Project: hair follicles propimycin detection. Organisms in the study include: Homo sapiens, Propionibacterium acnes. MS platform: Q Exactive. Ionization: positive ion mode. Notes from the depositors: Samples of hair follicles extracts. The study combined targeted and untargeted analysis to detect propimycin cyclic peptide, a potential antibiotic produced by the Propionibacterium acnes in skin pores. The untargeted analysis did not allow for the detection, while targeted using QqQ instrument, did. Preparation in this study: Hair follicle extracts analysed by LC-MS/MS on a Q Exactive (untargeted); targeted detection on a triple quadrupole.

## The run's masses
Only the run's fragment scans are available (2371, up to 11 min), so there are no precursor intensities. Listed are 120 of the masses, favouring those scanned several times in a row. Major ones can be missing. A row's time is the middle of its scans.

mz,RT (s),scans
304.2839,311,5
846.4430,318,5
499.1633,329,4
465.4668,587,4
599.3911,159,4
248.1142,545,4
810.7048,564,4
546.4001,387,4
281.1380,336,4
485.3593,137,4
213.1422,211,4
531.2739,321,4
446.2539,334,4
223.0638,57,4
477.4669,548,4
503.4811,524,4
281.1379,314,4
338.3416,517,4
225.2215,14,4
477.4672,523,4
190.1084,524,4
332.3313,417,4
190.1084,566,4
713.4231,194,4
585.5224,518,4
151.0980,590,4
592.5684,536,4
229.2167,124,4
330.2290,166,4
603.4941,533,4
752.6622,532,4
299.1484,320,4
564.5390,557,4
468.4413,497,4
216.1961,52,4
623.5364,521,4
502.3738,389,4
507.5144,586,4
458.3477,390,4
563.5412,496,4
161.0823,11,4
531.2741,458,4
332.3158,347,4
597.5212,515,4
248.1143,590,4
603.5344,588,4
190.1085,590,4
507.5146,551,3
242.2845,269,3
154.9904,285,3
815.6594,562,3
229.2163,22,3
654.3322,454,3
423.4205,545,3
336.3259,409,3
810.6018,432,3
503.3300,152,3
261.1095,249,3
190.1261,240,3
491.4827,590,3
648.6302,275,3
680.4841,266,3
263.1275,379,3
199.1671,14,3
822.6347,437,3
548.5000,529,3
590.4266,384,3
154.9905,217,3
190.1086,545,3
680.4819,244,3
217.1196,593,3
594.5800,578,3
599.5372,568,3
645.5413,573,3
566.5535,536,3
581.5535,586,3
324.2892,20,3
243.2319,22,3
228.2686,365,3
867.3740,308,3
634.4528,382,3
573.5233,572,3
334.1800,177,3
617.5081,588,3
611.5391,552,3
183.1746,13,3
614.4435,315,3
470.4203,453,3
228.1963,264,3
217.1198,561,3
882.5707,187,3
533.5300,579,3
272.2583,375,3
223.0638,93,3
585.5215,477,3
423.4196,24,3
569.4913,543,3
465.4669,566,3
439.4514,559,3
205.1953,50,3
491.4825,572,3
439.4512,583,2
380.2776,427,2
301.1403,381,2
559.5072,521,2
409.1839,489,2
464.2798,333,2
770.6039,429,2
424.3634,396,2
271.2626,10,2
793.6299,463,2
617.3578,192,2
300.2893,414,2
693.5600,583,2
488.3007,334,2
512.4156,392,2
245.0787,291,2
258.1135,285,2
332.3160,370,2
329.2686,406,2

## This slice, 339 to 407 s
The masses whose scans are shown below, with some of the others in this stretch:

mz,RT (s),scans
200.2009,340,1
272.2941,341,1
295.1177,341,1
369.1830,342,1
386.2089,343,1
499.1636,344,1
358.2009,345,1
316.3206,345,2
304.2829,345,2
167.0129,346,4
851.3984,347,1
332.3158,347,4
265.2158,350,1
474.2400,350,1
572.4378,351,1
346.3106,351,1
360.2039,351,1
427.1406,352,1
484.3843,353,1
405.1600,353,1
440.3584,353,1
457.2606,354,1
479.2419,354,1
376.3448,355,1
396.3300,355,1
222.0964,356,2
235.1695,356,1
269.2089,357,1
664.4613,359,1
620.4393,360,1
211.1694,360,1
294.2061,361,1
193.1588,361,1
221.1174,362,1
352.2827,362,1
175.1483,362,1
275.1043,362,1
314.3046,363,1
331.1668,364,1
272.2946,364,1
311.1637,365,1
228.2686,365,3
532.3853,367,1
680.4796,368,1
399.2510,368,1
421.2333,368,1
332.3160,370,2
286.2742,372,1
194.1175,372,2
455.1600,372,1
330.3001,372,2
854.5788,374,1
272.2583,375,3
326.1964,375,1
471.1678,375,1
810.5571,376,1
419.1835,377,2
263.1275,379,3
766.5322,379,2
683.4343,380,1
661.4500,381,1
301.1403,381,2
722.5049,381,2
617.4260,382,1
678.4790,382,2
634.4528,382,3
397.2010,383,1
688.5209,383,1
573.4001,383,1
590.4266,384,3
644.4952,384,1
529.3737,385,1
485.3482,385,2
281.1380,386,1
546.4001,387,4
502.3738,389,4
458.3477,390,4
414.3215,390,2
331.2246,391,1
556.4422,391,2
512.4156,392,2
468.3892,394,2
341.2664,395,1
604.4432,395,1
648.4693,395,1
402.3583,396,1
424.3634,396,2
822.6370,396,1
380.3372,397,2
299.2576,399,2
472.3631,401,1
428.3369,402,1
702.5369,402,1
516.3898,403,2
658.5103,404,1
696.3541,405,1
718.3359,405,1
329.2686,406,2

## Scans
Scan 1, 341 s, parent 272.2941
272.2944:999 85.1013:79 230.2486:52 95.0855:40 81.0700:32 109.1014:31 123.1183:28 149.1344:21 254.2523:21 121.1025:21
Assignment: Ion formula probably C17H38NO+.
Assigned peaks:
  272.2944 = C17H38NO+ (precursor)
  230.2486 = C14H32NO+ loss of C3H6
  109.1014 = C8H13+
  95.0855 = C7H11+
  85.1013 = C6H13+
  81.0700 = C6H9+

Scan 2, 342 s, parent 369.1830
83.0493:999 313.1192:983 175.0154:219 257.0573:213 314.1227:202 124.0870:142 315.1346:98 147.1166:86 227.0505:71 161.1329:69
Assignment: Precursor loses C4H8 to 313.1192. Fragments with one fitting formula: 161.1329 C12H17+, 147.1166 C11H15+.

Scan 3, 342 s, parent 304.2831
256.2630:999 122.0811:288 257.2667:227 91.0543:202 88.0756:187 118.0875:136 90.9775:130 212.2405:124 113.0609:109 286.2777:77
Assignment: Fragments with one fitting formula: 122.0811 C4H12NO3+, 91.0543 C7H7+, 88.0756 C4H10NO+. Ranked ion formulas (unconfirmed): C17H38NO3+, score 0.23.

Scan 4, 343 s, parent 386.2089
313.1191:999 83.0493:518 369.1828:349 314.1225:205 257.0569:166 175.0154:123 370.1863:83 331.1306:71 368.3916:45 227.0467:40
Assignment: Ion formula probably C19H33NO5P+.
Assigned peaks:
  369.1828 = C19H30O5P+ loss of NH3
  313.1191 = C15H22O5P+ loss of C4H11N
  257.0569 = C11H14O5P+
  227.0467 = C10H12O4P+
  175.0154 = C6H8O4P+
  83.0493 = C5H7O+

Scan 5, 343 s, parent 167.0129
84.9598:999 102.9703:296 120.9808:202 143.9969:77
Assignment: Likely inorganic or metal-containing ion.

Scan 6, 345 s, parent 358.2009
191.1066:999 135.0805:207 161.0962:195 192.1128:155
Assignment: Likely Bisphenol A diglycidyl ether, CC(C)(c1ccc(OCC2CO2)cc1)c1ccc(OCC2CO2)cc1 (C21H24O4, [M+NH4]+). Class: Benzene and substituted derivatives.
Possible structures for C21H24O4 [M+NH4]+ (probability):
  Bisphenol A diglycidyl ether, CC(C)(c1ccc(OCC2CO2)cc1)c1ccc(OCC2CO2)cc1: 0.90
  not listed: 0.10
Assigned peaks:
  191.1066 = C12H15O2+ from *C(C)(C)c1ccc(OCC2CO2)cc1
  161.0962 = C11H13O+
  135.0805 = C9H11O+

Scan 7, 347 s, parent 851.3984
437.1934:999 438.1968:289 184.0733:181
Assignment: Ion formula probably C48H60NaO12+.

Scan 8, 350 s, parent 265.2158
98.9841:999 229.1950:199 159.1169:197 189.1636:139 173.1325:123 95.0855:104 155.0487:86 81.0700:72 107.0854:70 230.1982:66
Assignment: Ion formula C17H29O2+; adduct and structure open. Much of the strong signal is not assigned to this ion.

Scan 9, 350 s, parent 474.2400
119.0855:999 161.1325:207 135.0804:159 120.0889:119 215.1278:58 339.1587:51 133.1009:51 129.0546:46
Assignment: Fragments with one fitting formula: 161.1325 C12H17+, 133.1009 C10H13+, 119.0855 C9H11+.

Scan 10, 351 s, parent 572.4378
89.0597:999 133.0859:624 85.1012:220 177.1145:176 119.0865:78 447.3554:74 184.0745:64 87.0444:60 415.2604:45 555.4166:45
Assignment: [M+NH4]+ of C28H58O10; a weak lead is CCCCCCCCCCOCCOCCOCCOCCOCCOCCOCCOCCOCCO or something close to it.
Assigned peaks:
  177.1145 = C11H15NO+•
  133.0859 = C6H13O3+
  119.0865 = C9H11+
  89.0597 = C4H9O2+
  87.0444 = C4H7O2+
  85.1012 = C6H13+

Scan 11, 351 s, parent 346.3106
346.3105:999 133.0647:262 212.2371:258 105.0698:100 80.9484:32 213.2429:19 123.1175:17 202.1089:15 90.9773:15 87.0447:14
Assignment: Ion C23H40NO+, likely [M]+ of C23H40NO; structure open.
Possible structures for C23H40NO [M]+ (probability):
  CCCCCCCCCCCC[N+](C)(C)Cc1ccc(C(C)=O)cc1 (in silico): 0.18
  not listed: 0.82
Assigned peaks:
  346.3105 = C23H40NO+ (precursor)
  212.2371 = C14H30N+
  133.0647 = C9H9O+
  105.0698 = C8H9+

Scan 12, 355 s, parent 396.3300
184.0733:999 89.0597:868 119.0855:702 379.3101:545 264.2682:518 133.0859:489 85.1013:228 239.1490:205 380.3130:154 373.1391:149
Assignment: Fragments with one fitting formula: 119.0855 C9H11+, 89.0597 C4H9O2+, 85.1013 C6H13+.

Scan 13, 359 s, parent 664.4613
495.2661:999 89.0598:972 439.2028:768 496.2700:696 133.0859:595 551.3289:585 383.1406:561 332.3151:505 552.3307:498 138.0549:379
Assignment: Ion formula probably C34H66NO11+.
Assigned peaks:
  332.3151 = C19H42NO3+
  133.0859 = C6H13O3+
  89.0598 = C4H9O2+

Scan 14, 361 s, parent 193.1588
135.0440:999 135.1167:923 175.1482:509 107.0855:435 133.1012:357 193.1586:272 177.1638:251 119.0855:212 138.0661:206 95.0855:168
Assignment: Ion C13H21O+, likely [M+H]+ of C13H20O; structure open.
Assigned peaks:
  193.1586 = C13H21O+ (precursor)
  175.1482 = C13H19+ loss of H2O
  133.1012 = C10H13+ loss of C3H8O
  119.0855 = C9H11+ loss of C4H10O
  107.0855 = C8H11+ loss of C5H10O
  95.0855 = C7H11+ loss of C6H10O

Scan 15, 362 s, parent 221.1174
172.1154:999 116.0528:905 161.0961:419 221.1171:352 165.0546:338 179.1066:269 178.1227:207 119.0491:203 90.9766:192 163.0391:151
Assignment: Ion C13H17O3+, likely [M+H]+ of C13H16O3; structure open. Much of the strong signal is not assigned to this ion.

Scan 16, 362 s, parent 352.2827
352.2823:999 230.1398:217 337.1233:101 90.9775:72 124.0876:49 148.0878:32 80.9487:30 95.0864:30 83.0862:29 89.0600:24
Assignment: Ion formula C19H39NNaO3+; adduct and structure open. This ion alone may not settle the call.

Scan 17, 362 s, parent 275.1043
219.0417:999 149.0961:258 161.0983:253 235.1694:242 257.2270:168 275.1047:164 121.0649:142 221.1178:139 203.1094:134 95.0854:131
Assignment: Precursor loses C4H8 to 219.0417. Fragments with one fitting formula: 95.0854 C7H11+.

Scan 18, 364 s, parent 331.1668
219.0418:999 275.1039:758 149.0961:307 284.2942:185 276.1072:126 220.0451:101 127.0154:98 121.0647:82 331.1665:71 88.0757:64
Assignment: [M+H]+ of C16H27O5P; best candidate, uncertain: (3,5-ditert-butyl-4-hydroxyphenyl) dimethyl phosphate, COP(=O)(OC)Oc1cc(C(C)(C)C)c(O)c(C(C)(C)C)c1. Class: Organic phosphoric acids and derivatives.
Possible structures for C16H27O5P [M+H]+ (probability):
  (3,5-ditert-butyl-4-hydroxyphenyl) dimethyl phosphate, COP(=O)(OC)Oc1cc(C(C)(C)C)c(O)c(C(C)(C)C)c1: 0.55
  not listed: 0.45
Assigned peaks:
  331.1665 = C16H28O5P+ (precursor)
  275.1039 = C12H20O5P+ loss of C4H8
  219.0418 = C8H12O5P+
  149.0961 = C10H13O+
  127.0154 = C2H8O4P+
  121.0647 = C8H9O+

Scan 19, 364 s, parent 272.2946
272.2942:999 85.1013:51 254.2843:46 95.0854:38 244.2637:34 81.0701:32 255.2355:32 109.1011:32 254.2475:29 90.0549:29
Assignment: Ion C17H38NO+, likely [M+H]+ of C17H37NO; structure open.
Assigned peaks:
  272.2942 = C17H38NO+ (precursor)
  254.2843 = C17H36N+ loss of H2O
  244.2637 = C15H34NO+ loss of C2H4
  109.1011 = C8H13+
  95.0854 = C7H11+
  85.1013 = C6H13+
  81.0701 = C6H9+

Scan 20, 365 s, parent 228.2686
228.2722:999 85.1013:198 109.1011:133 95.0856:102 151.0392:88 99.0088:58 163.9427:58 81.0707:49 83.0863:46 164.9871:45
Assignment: Ranked ion formulas (unconfirmed): C15H34N+, score 0.66. Top candidate: [M+H]+ of C15H33N. Assuming C15H34N+: assigned product ions: 85.1013 C6H13+, 83.0863 C6H11+.

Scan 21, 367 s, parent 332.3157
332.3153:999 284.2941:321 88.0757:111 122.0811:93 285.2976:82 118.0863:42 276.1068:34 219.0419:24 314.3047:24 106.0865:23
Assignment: Ion formula probably C19H42NO3+. May be an in-source fragment.
Assigned peaks:
  332.3153 = C19H42NO3+ (precursor)
  314.3047 = C19H40NO2+ loss of H2O
  284.2941 = C18H38NO+ loss of CH4O2
  122.0811 = C4H12NO3+
  118.0863 = C5H12NO2+
  106.0865 = C4H12NO2+
  88.0757 = C4H10NO+

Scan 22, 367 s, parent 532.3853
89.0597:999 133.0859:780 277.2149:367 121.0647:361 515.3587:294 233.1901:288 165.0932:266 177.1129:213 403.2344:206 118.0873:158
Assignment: Likely CC(C)(C)CC(C)(C)c1ccc(OCCOCCOCCOCCOCCOCCOCCO)cc1 (C28H50O8, [M+NH4]+).
Possible structures for C28H50O8 [M+NH4]+ (probability):
  CC(C)(C)CC(C)(C)c1ccc(OCCOCCOCCOCCOCCOCCOCCO)cc1: 0.73
  not listed: 0.27
Assigned peaks:
  515.3587 = C28H51O8+ loss of NH3
  403.2344 = C20H35O8+ from *c1ccc(OCCOCCOCCOCCOCCOCCOCCO)cc1
  277.2149 = C18H29O2+ from *CCOCCOc1ccc(C(C)(C)CC(C)(C)C)cc1
  233.1901 = C16H25O+ from *CCOc1ccc(C(C)(C)CC(C)(C)C)cc1
  121.0647 = C8H9O+

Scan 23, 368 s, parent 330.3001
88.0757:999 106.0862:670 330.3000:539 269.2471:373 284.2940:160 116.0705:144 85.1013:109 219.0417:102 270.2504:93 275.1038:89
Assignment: [M+H]+ of C19H39NO3; a weak lead is N,N-bis(2-hydroxyethyl)pentadecanamide, CCCCCCCCCCCCCCC(=O)N(CCO)CCO or something close to it.
Assigned peaks:
  330.3000 = C19H40NO3+ (precursor)
  284.2940 = C18H38NO+ loss of CH2O2
  269.2471 = C17H33O2+ loss of C2H7NO
  116.0705 = C5H10NO2+
  106.0862 = C4H12NO2+
  88.0757 = C4H10NO+
  85.1013 = C6H13+

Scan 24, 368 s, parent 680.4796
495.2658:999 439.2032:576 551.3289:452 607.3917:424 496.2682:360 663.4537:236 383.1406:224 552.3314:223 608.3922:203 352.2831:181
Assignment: Likely Tris(2,4-di-tert-butylphenyl)phosphate, CC(C)(C)c1ccc(OP(=O)(Oc2ccc(C(C)(C)C)cc2C(C)(C)C)Oc2ccc(C(C)(C)C)cc2C(C)(C)C)c(C(C)(C)C)c1 (C42H63O4P, [M+NH4]+). Class: Organic phosphoric acids and derivatives.
Possible structures for C42H63O4P [M+NH4]+ (probability):
  Tris(2,4-di-tert-butylphenyl)phosphate, CC(C)(C)c1ccc(OP(=O)(Oc2ccc(C(C)(C)C)cc2C(C)(C)C)Oc2ccc(C(C)(C)C)cc2C(C)(C)C)c(C(C)(C)C)c1: 0.85
  not listed: 0.15
Assigned peaks:
  663.4537 = C42H64O4P+ loss of NH3
  607.3917 = C38H56O4P+ loss of C4H11N
  551.3289 = C34H48O4P+
  495.2658 = C30H40O4P+
  439.2032 = C26H32O4P+
  383.1406 = C22H24O4P+

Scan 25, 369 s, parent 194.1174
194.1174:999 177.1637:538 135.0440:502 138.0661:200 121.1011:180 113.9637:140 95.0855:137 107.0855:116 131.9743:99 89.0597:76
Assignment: Ion formula C11H16NO2+; adduct and structure open. This scan alone may not settle the call.
Assigned peaks:
  194.1174 = C11H16NO2+ (precursor)
  135.0440 = C8H7O2+ loss of C3H9N
  107.0855 = C8H11+ loss of C3H5NO2
  95.0855 = C7H11+ loss of C4H5NO2

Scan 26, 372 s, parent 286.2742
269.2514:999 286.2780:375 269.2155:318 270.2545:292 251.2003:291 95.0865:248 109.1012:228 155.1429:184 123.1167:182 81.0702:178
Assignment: Ion formula C17H36NO2+; adduct and structure open.

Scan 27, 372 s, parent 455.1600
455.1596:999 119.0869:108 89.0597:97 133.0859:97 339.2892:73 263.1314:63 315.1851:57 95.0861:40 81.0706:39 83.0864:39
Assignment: Fragments with one fitting formula: 95.0861 C7H11+, 89.0597 C4H9O2+, 83.0864 C6H11+, 81.0706 C6H9+.

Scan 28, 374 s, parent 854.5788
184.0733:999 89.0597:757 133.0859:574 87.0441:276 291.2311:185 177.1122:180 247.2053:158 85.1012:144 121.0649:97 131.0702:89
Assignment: Fragments with one fitting formula: 89.0597 C4H9O2+, 87.0441 C4H7O2+, 85.1012 C6H13+.

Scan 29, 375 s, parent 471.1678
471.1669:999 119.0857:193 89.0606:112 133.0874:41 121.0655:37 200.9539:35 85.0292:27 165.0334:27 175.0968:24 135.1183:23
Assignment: Fragments with one fitting formula: 121.0655 C8H9O+, 119.0857 C9H11+, 89.0606 C4H9O2+, 85.0292 C4H5O2+.

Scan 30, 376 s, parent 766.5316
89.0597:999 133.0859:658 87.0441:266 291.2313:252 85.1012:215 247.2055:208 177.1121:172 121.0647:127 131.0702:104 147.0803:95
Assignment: [M+NH4]+ of C39H72O13; a weak lead is CCCCCCCCCc1ccc(OCCOCCOCCOCCOCCOCCOCCOCCOCCOCCOCCOCCO)cc1 or something close to it.
Possible structures for C39H72O13 [M+NH4]+ (probability):
  CCCCCCCCCc1ccc(OCCOCCOCCOCCOCCOCCOCCOCCOCCOCCOCCOCCO)cc1: 0.33
  CCCCCCC(C)(C)c1ccc(OCCOCCOCCOCCOCCOCCOCCOCCOCCOCCOCCOCCO)cc1: 0.04
  not listed: 0.63
Assigned peaks:
  291.2313 = C19H31O2+
  247.2055 = C17H27O+
  177.1121 = C8H17O4+
  147.0803 = C10H11O+
  133.0859 = C6H13O3+
  131.0702 = C6H11O3+
  121.0647 = C8H9O+
  89.0597 = C4H9O2+
  87.0441 = C4H7O2+
  85.1012 = C6H13+

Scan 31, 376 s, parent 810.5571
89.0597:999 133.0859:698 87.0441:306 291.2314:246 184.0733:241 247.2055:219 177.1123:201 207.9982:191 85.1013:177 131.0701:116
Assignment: [M+NH4]+ of C41H76O14; a weak lead is CCCCCCCCCc1ccc(OCCOCCOCCOCCOCCOCCOCCOCCOCCOCCOCCOCCOCCO)cc1 or something close to it.
Possible structures for C41H76O14 [M+NH4]+ (probability):
  CCCCCCCCCc1ccc(OCCOCCOCCOCCOCCOCCOCCOCCOCCOCCOCCOCCOCCO)cc1: 0.23
  CCCCCCC(C)(C)c1ccc(OCCOCCOCCOCCOCCOCCOCCOCCOCCOCCOCCOCCOCCO)cc1: 0.05
  CCC(C)CCC(CC)c1ccc(OCCOCCOCCOCCOCCOCCOCCOCCOCCOCCOCCOCCOCCO)cc1: 0.05
  CCCCCC(C)(CC)c1ccc(OCCOCCOCCOCCOCCOCCOCCOCCOCCOCCOCCOCCOCCO)cc1: 0.03
  not listed: 0.64
Assigned peaks:
  291.2314 = C19H31O2+
  247.2055 = C17H27O+
  177.1123 = C8H17O4+
  133.0859 = C6H13O3+
  131.0701 = C6H11O3+
  89.0597 = C4H9O2+
  87.0441 = C4H7O2+
  85.1013 = C6H13+

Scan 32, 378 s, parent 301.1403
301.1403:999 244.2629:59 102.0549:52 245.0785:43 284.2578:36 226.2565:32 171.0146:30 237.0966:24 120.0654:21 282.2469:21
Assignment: Ion formula probably C16H22NaO4+. This scan alone may not settle the call.

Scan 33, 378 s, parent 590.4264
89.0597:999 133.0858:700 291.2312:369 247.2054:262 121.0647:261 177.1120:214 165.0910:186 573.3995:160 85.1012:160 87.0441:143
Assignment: [M+NH4]+ of C31H56O9; a weak lead is CCCCCCCCCc1ccc(OCCOCCOCCOCCOCCOCCOCCOCCO)cc1 or something close to it.
Possible structures for C31H56O9 [M+NH4]+ (probability):
  CCCCCCCCCc1ccc(OCCOCCOCCOCCOCCOCCOCCOCCO)cc1: 0.30
  CCCCCCC(C)(C)c1ccc(OCCOCCOCCOCCOCCOCCOCCOCCO)cc1: 0.20
  not listed: 0.50
Assigned peaks:
  573.3995 = C31H57O9+ loss of NH3
  291.2312 = C19H31O2+
  247.2054 = C17H27O+
  165.0910 = C10H13O2+
  121.0647 = C8H9O+
  87.0441 = C4H7O2+
  85.1012 = C6H13+

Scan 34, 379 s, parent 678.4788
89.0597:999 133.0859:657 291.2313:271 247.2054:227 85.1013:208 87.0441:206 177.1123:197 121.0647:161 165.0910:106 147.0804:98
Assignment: [M+NH4]+ of C35H64O11; a weak lead is CCCCCCCCCc1ccc(OCCOCCOCCOCCOCCOCCOCCOCCOCCOCCO)cc1 or something close to it.
Possible structures for C35H64O11 [M+NH4]+ (probability):
  CCCCCCCCCc1ccc(OCCOCCOCCOCCOCCOCCOCCOCCOCCOCCO)cc1: 0.18
  CCCCCCC(C)(C)c1ccc(OCCOCCOCCOCCOCCOCCOCCOCCOCCOCCO)cc1: 0.14
  CC(C)CC(C)CC(C)c1ccc(OCCOCCOCCOCCOCCOCCOCCOCCOCCOCCO)cc1: 0.06
  not listed: 0.62
Assigned peaks:
  291.2313 = C19H31O2+
  247.2054 = C17H27O+
  177.1123 = C8H17O4+
  165.0910 = C10H13O2+
  147.0804 = C10H11O+
  133.0859 = C6H13O3+
  121.0647 = C8H9O+
  89.0597 = C4H9O2+
  87.0441 = C4H7O2+
  85.1013 = C6H13+

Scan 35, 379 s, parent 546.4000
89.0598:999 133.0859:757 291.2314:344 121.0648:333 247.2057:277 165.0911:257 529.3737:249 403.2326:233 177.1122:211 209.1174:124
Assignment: [M+NH4]+ of C29H52O8; a weak lead is CCCCCCCCCc1ccc(OCCOCCOCCOCCOCCOCCOCCO)cc1 or something close to it.
Possible structures for C29H52O8 [M+NH4]+ (probability):
  CCCCCCCCCc1ccc(OCCOCCOCCOCCOCCOCCOCCO)cc1: 0.22
  CCCCCCC(C)(C)c1ccc(OCCOCCOCCOCCOCCOCCOCCO)cc1: 0.18
  not listed: 0.60
Assigned peaks:
  529.3737 = C29H53O8+ loss of NH3
  403.2326 = C20H35O8+
  291.2314 = C19H31O2+
  247.2057 = C17H27O+
  209.1174 = C12H17O3+
  165.0911 = C10H13O2+
  121.0648 = C8H9O+

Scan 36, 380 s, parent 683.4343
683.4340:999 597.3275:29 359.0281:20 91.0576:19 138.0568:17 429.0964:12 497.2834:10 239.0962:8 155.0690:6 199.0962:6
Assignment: Comes out with scan 34, and the two masses fit one molecule, C35H64O11, as [M+NH4]+ there and [M+Na]+ here. So this ion is probably C35H64NaO11+.

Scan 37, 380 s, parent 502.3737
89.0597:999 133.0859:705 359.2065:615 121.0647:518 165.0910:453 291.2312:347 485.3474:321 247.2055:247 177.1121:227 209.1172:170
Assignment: Ion C27H52NO7+, likely [M+NH4]+ of C27H48O7; structure open.
Possible structures for C27H48O7 [M+NH4]+ (probability):
  CCCCCCC(C)(C)c1ccc(OCCOCCOCCOCCOCCOCCO)cc1: 0.21
  CCCCCCCCCc1ccc(OCCOCCOCCOCCOCCOCCO)cc1: 0.14
  not listed: 0.65
Assigned peaks:
  485.3474 = C27H49O7+ loss of NH3
  359.2065 = C18H31O7+
  247.2055 = C17H27O+
  209.1172 = C12H17O3+
  165.0910 = C10H13O2+
  121.0647 = C8H9O+

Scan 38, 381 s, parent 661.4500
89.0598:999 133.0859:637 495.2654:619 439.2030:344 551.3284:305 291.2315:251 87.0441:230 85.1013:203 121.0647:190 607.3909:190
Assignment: Elutes with scan 34, and together they fit one molecule, C35H64O11, as [M+NH4]+ there and [M+H]+ here. [M+H]+ of C35H64O11; a weak lead is CCCCCCCCCc1ccc(OCCOCCOCCOCCOCCOCCOCCOCCOCCOCCO)cc1 or something close to it.
Possible structures for C35H64O11 [M+H]+ (probability):
  CCCCCCCCCc1ccc(OCCOCCOCCOCCOCCOCCOCCOCCOCCOCCO)cc1: 0.28
  CC(C)C(C)CC(C)(C)c1ccc(OCCOCCOCCOCCOCCOCCOCCOCCOCCOCCO)cc1: 0.07
  CCCCCCC(C)(C)c1ccc(OCCOCCOCCOCCOCCOCCOCCOCCOCCOCCO)cc1: 0.03
  CCC(C)CCC(CC)c1ccc(OCCOCCOCCOCCOCCOCCOCCOCCOCCOCCO)cc1: 0.03
  CC(C)CCCCCCc1ccc(OCCOCCOCCOCCOCCOCCOCCOCCOCCOCCO)cc1: 0.03
  not listed: 0.56
Assigned peaks:
  291.2315 = C19H31O2+
  133.0859 = C6H13O3+
  121.0647 = C8H9O+
  89.0598 = C4H9O2+
  87.0441 = C4H7O2+
  85.1013 = C6H13+

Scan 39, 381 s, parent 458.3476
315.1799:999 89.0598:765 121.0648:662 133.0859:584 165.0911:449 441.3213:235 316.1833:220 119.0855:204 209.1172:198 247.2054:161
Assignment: Ion C25H48NO6+, likely [M+NH4]+ of C25H44O6; structure open. Class: Benzene and substituted derivatives.
Possible structures for C25H44O6 [M+NH4]+ (probability):
  CCCCCCC(C)(C)c1ccc(OCCOCCOCCOCCOCCO)cc1: 0.28
  CCCCCCCCCc1ccc(OCCOCCOCCOCCOCCO)cc1: 0.14
  not listed: 0.58
Assigned peaks:
  441.3213 = C25H45O6+ loss of NH3
  315.1799 = C16H27O6+
  247.2054 = C17H27O+
  209.1172 = C12H17O3+
  165.0911 = C10H13O2+
  121.0648 = C8H9O+
  119.0855 = C9H11+

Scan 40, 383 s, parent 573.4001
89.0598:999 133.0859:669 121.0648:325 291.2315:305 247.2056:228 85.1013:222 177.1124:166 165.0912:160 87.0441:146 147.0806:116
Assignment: Comes out with scan 33, and the two masses fit one molecule, C31H56O9, as [M+NH4]+ there and [M+H]+ here. [M+H]+ of C31H56O9; a weak lead is CCCCCCCCCc1ccc(OCCOCCOCCOCCOCCOCCOCCOCCO)cc1 or something close to it. Class: Phenol ethers.
Possible structures for C31H56O9 [M+H]+ (probability):
  CCCCCCCCCc1ccc(OCCOCCOCCOCCOCCOCCOCCOCCO)cc1: 0.25
  CCCCCCC(C)(C)c1ccc(OCCOCCOCCOCCOCCOCCOCCOCCO)cc1: 0.06
  CCC(C)CCC(CC)c1ccc(OCCOCCOCCOCCOCCOCCOCCOCCO)cc1: 0.03
  not listed: 0.66
Assigned peaks:
  291.2315 = C19H31O2+
  247.2056 = C17H27O+
  165.0912 = C10H13O2+
  147.0806 = C10H11O+
  121.0648 = C8H9O+
  87.0441 = C4H7O2+
  85.1013 = C6H13+

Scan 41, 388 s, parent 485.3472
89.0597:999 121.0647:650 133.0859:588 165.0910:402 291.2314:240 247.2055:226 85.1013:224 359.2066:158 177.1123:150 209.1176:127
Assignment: Elutes with scan 37, and the two masses fit one molecule, C27H48O7, as [M+NH4]+ there and [M+H]+ here. [M+H]+ of C27H48O7; a weak lead is CCCCCCCCCc1ccc(OCCOCCOCCOCCOCCOCCO)cc1 or something close to it.
Possible structures for C27H48O7 [M+H]+ (probability):
  CCCCCCCCCc1ccc(OCCOCCOCCOCCOCCOCCO)cc1: 0.12
  CCCCCCC(C)(C)c1ccc(OCCOCCOCCOCCOCCOCCO)cc1: 0.12
  not listed: 0.76
Assigned peaks:
  359.2066 = C18H31O7+
  291.2314 = C19H31O2+
  247.2055 = C17H27O+
  209.1176 = C12H17O3+
  165.0910 = C10H13O2+
  121.0647 = C8H9O+
  85.1013 = C6H13+

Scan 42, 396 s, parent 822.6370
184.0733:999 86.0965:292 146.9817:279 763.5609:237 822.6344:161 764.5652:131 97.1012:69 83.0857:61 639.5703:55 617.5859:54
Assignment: Precursor loses C3H9N to 763.5609. Fragments with one fitting formula: 97.1012 C7H13+, 86.0965 C5H12N+, 83.0857 C6H11+.

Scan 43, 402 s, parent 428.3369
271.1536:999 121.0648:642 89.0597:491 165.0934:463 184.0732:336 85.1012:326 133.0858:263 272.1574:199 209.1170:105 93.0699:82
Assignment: Fragments with one fitting formula: 93.0699 C7H9+, 89.0597 C4H9O2+, 85.1012 C6H13+. Ranked ion formulas (unconfirmed): C24H46NO5+, score 0.40.

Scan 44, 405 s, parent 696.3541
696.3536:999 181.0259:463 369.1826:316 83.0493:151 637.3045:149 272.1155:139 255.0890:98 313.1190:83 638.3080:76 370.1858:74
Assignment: Unknown.

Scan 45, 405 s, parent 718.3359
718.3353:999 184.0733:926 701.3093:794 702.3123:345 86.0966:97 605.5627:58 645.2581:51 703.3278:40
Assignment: Precursor loses NH3 to 701.3093. Ranked ion formulas (unconfirmed): C40H52N3O5S2+, score 0.75. Assuming C40H52N3O5S2+: assigned product ions: 701.3093 C40H49N2O5S2+, 86.0966 C5H12N+.

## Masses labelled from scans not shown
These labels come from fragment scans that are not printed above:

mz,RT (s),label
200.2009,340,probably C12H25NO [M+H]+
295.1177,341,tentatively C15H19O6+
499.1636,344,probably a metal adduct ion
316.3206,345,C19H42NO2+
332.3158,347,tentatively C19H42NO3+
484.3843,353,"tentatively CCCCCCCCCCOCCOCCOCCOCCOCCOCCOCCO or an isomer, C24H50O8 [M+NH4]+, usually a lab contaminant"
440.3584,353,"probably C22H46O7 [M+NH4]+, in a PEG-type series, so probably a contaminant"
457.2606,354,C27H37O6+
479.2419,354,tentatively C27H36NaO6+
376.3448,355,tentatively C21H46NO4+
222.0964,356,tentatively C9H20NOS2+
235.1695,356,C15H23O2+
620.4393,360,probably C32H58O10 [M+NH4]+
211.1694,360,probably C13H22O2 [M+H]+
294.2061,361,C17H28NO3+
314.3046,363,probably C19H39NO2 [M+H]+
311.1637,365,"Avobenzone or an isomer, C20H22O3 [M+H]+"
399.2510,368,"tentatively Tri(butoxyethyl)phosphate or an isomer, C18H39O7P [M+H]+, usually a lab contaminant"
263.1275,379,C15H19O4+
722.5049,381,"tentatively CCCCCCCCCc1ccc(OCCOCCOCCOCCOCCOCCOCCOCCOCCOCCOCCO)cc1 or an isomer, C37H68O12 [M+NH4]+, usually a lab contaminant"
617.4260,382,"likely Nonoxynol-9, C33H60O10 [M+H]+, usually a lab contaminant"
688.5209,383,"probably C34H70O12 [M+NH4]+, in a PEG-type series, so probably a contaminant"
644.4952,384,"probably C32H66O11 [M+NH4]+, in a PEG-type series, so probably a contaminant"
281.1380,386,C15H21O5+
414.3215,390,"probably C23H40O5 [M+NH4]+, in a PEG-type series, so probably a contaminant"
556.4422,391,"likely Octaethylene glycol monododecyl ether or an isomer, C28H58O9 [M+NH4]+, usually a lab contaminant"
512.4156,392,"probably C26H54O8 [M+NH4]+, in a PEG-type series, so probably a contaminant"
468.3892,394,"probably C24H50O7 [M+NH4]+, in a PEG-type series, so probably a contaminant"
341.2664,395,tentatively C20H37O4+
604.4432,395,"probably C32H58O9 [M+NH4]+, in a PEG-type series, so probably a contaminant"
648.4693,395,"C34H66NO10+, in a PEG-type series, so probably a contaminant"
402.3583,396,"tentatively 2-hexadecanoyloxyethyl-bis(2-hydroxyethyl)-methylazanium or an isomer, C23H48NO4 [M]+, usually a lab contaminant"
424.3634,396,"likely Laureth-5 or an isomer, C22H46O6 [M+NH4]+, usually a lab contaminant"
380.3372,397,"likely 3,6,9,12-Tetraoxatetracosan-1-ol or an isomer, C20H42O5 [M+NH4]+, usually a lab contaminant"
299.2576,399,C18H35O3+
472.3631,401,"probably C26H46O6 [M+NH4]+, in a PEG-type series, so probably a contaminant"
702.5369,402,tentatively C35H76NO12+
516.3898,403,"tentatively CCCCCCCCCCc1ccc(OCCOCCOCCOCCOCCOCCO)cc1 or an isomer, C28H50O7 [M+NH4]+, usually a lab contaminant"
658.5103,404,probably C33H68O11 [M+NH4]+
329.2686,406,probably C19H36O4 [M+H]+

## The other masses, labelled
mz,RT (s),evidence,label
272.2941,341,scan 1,tentatively C17H38NO+
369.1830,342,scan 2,unassigned
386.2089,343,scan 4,tentatively C19H33NO5P+
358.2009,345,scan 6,"likely Bisphenol A diglycidyl ether, C21H24O4 [M+NH4]+, usually a lab contaminant"
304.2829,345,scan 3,unassigned
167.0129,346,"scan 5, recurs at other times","probably an inorganic or metal-containing ion (perhaps background, or a peak's tail)"
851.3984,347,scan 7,tentatively C48H60NaO12+
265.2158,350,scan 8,probably C17H29O2+ (the spectrum may be mixed)
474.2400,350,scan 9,unassigned
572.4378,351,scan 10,"tentatively CCCCCCCCCCOCCOCCOCCOCCOCCOCCOCCOCCOCCO or an isomer, C28H58O10 [M+NH4]+, usually a lab contaminant"
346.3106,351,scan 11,probably C23H40NO [M]+
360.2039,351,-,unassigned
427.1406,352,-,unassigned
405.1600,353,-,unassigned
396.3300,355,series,"probably an ethoxylated polymer, one of a series with steps of C2H4O"
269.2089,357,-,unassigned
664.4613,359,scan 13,tentatively C34H66NO11+
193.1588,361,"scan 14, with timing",probably [M+H-H2O]+ of the molecule that gives 211.1694 (C13H22O2)
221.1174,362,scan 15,probably C13H16O3 [M+H]+ (the spectrum may be mixed)
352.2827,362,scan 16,probably C19H39NNaO3+
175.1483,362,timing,probably [M+H-2H2O]+ of the molecule that gives 211.1694 (C13H22O2)
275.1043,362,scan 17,unassigned
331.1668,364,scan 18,"tentatively (3,5-ditert-butyl-4-hydroxyphenyl) dimethyl phosphate, C16H27O5P [M+H]+"
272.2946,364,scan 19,probably C17H37NO [M+H]+
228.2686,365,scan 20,unassigned
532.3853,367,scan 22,"likely CC(C)(C)CC(C)(C)c1ccc(OCCOCCOCCOCCOCCOCCOCCO)cc1, C28H50O8 [M+NH4]+, usually a lab contaminant"
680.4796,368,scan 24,"likely Tris(2,4-di-tert-butylphenyl)phosphate, C42H63O4P [M+NH4]+, usually a lab contaminant"
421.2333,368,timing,"probably [M+Na]+ of the molecule that gives 399.2510 (tentatively Tri(butoxyethyl)phosphate or an isomer), usually a lab contaminant"
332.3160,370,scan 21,tentatively C19H42NO3+
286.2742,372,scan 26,probably C17H36NO2+
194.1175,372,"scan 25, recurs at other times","probably C11H16NO2+ (perhaps background, or a peak's tail)"
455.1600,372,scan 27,unassigned
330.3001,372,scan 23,"tentatively N,N-bis(2-hydroxyethyl)pentadecanamide or an isomer, C19H39NO3 [M+H]+, usually a lab contaminant"
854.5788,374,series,"probably an ethoxylated polymer, one of a series with steps of C2H4O"
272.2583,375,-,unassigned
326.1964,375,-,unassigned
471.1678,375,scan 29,unassigned
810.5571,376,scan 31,"tentatively CCCCCCCCCc1ccc(OCCOCCOCCOCCOCCOCCOCCOCCOCCOCCOCCOCCOCCO)cc1 or an isomer, C41H76O14 [M+NH4]+, usually a lab contaminant"
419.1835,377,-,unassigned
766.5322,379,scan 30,"tentatively CCCCCCCCCc1ccc(OCCOCCOCCOCCOCCOCCOCCOCCOCCOCCOCCOCCO)cc1 or an isomer, C39H72O13 [M+NH4]+, usually a lab contaminant"
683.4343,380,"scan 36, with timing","probably [M+Na]+ of the molecule that gives 661.4500 (C35H64O11), usually a lab contaminant"
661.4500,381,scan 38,"tentatively CCCCCCCCCc1ccc(OCCOCCOCCOCCOCCOCCOCCOCCOCCOCCO)cc1 or an isomer, C35H64O11 [M+H]+, usually a lab contaminant"
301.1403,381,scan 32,tentatively C16H22NaO4+
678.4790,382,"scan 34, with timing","probably [M+NH4]+ of the molecule that gives 661.4500 (C35H64O11), usually a lab contaminant"
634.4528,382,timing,"probably [M+NH4]+ of the molecule that gives 617.4260 (likely Nonoxynol-9), usually a lab contaminant"
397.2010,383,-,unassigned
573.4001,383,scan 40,"tentatively CCCCCCCCCc1ccc(OCCOCCOCCOCCOCCOCCOCCOCCO)cc1 or an isomer, C31H56O9 [M+H]+, usually a lab contaminant"
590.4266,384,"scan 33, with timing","probably [M+NH4]+ of the molecule that gives 573.4001 (tentatively CCCCCCCCCc1ccc(OCCOCCOCCOCCOCCOCCOCCOCCO)cc1 or an isomer), usually a lab contaminant"
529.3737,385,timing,"probably [M+H]+ of the molecule that gives 546.4001 (tentatively CCCCCCCCCc1ccc(OCCOCCOCCOCCOCCOCCOCCO)cc1 or an isomer), usually a lab contaminant"
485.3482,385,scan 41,"tentatively CCCCCCCCCc1ccc(OCCOCCOCCOCCOCCOCCO)cc1 or an isomer, C27H48O7 [M+H]+, usually a lab contaminant"
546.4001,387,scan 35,"tentatively CCCCCCCCCc1ccc(OCCOCCOCCOCCOCCOCCOCCO)cc1 or an isomer, C29H52O8 [M+NH4]+, usually a lab contaminant"
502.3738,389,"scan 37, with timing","probably [M+NH4]+ of the molecule that gives 485.3482 (tentatively CCCCCCCCCc1ccc(OCCOCCOCCOCCOCCOCCO)cc1 or an isomer), usually a lab contaminant"
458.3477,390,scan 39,"probably C25H44O6 [M+NH4]+, in a PEG-type series, so probably a contaminant"
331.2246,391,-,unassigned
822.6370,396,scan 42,unassigned
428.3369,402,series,"probably an ethoxylated polymer, one of a series with steps of C2H4O"
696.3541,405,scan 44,unassigned
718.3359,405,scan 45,unassigned

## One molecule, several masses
- At 360 s, 3 masses probably come from one molecule, C13H22O2: 211.1694 [M+H]+, 193.1588 [M+H-H2O]+ and 175.1483 [M+H-2H2O]+.
- At 368 s, 2 masses probably come from one molecule, tentatively Tri(butoxyethyl)phosphate or an isomer (C18H39O7P), usually a lab contaminant: 399.2510 [M+H]+ and 421.2333 [M+Na]+.
- At 381 s, 3 masses probably come from one molecule, tentatively CCCCCCCCCc1ccc(OCCOCCOCCOCCOCCOCCOCCOCCOCCOCCO)cc1 or an isomer (C35H64O11), usually a lab contaminant: 661.4500 [M+H]+, 683.4343 [M+Na]+ and 678.4790 [M+NH4]+.
- At 382 s, 2 masses probably come from one molecule, likely Nonoxynol-9 (C33H60O10), usually a lab contaminant: 617.4260 [M+H]+ and 634.4528 [M+NH4]+.
- At 383 s, 2 masses probably come from one molecule, tentatively CCCCCCCCCc1ccc(OCCOCCOCCOCCOCCOCCOCCOCCO)cc1 or an isomer (C31H56O9), usually a lab contaminant: 573.4001 [M+H]+ and 590.4266 [M+NH4]+.
- At 385 s, 2 masses probably come from one molecule, tentatively CCCCCCCCCc1ccc(OCCOCCOCCOCCOCCOCCO)cc1 or an isomer (C27H48O7), usually a lab contaminant: 485.3482 [M+H]+ and 502.3738 [M+NH4]+.
- At 387 s, 2 masses probably come from one molecule, tentatively CCCCCCCCCc1ccc(OCCOCCOCCOCCOCCOCCOCCO)cc1 or an isomer (C29H52O8), usually a lab contaminant: 546.4001 [M+NH4]+ and 529.3737 [M+H]+.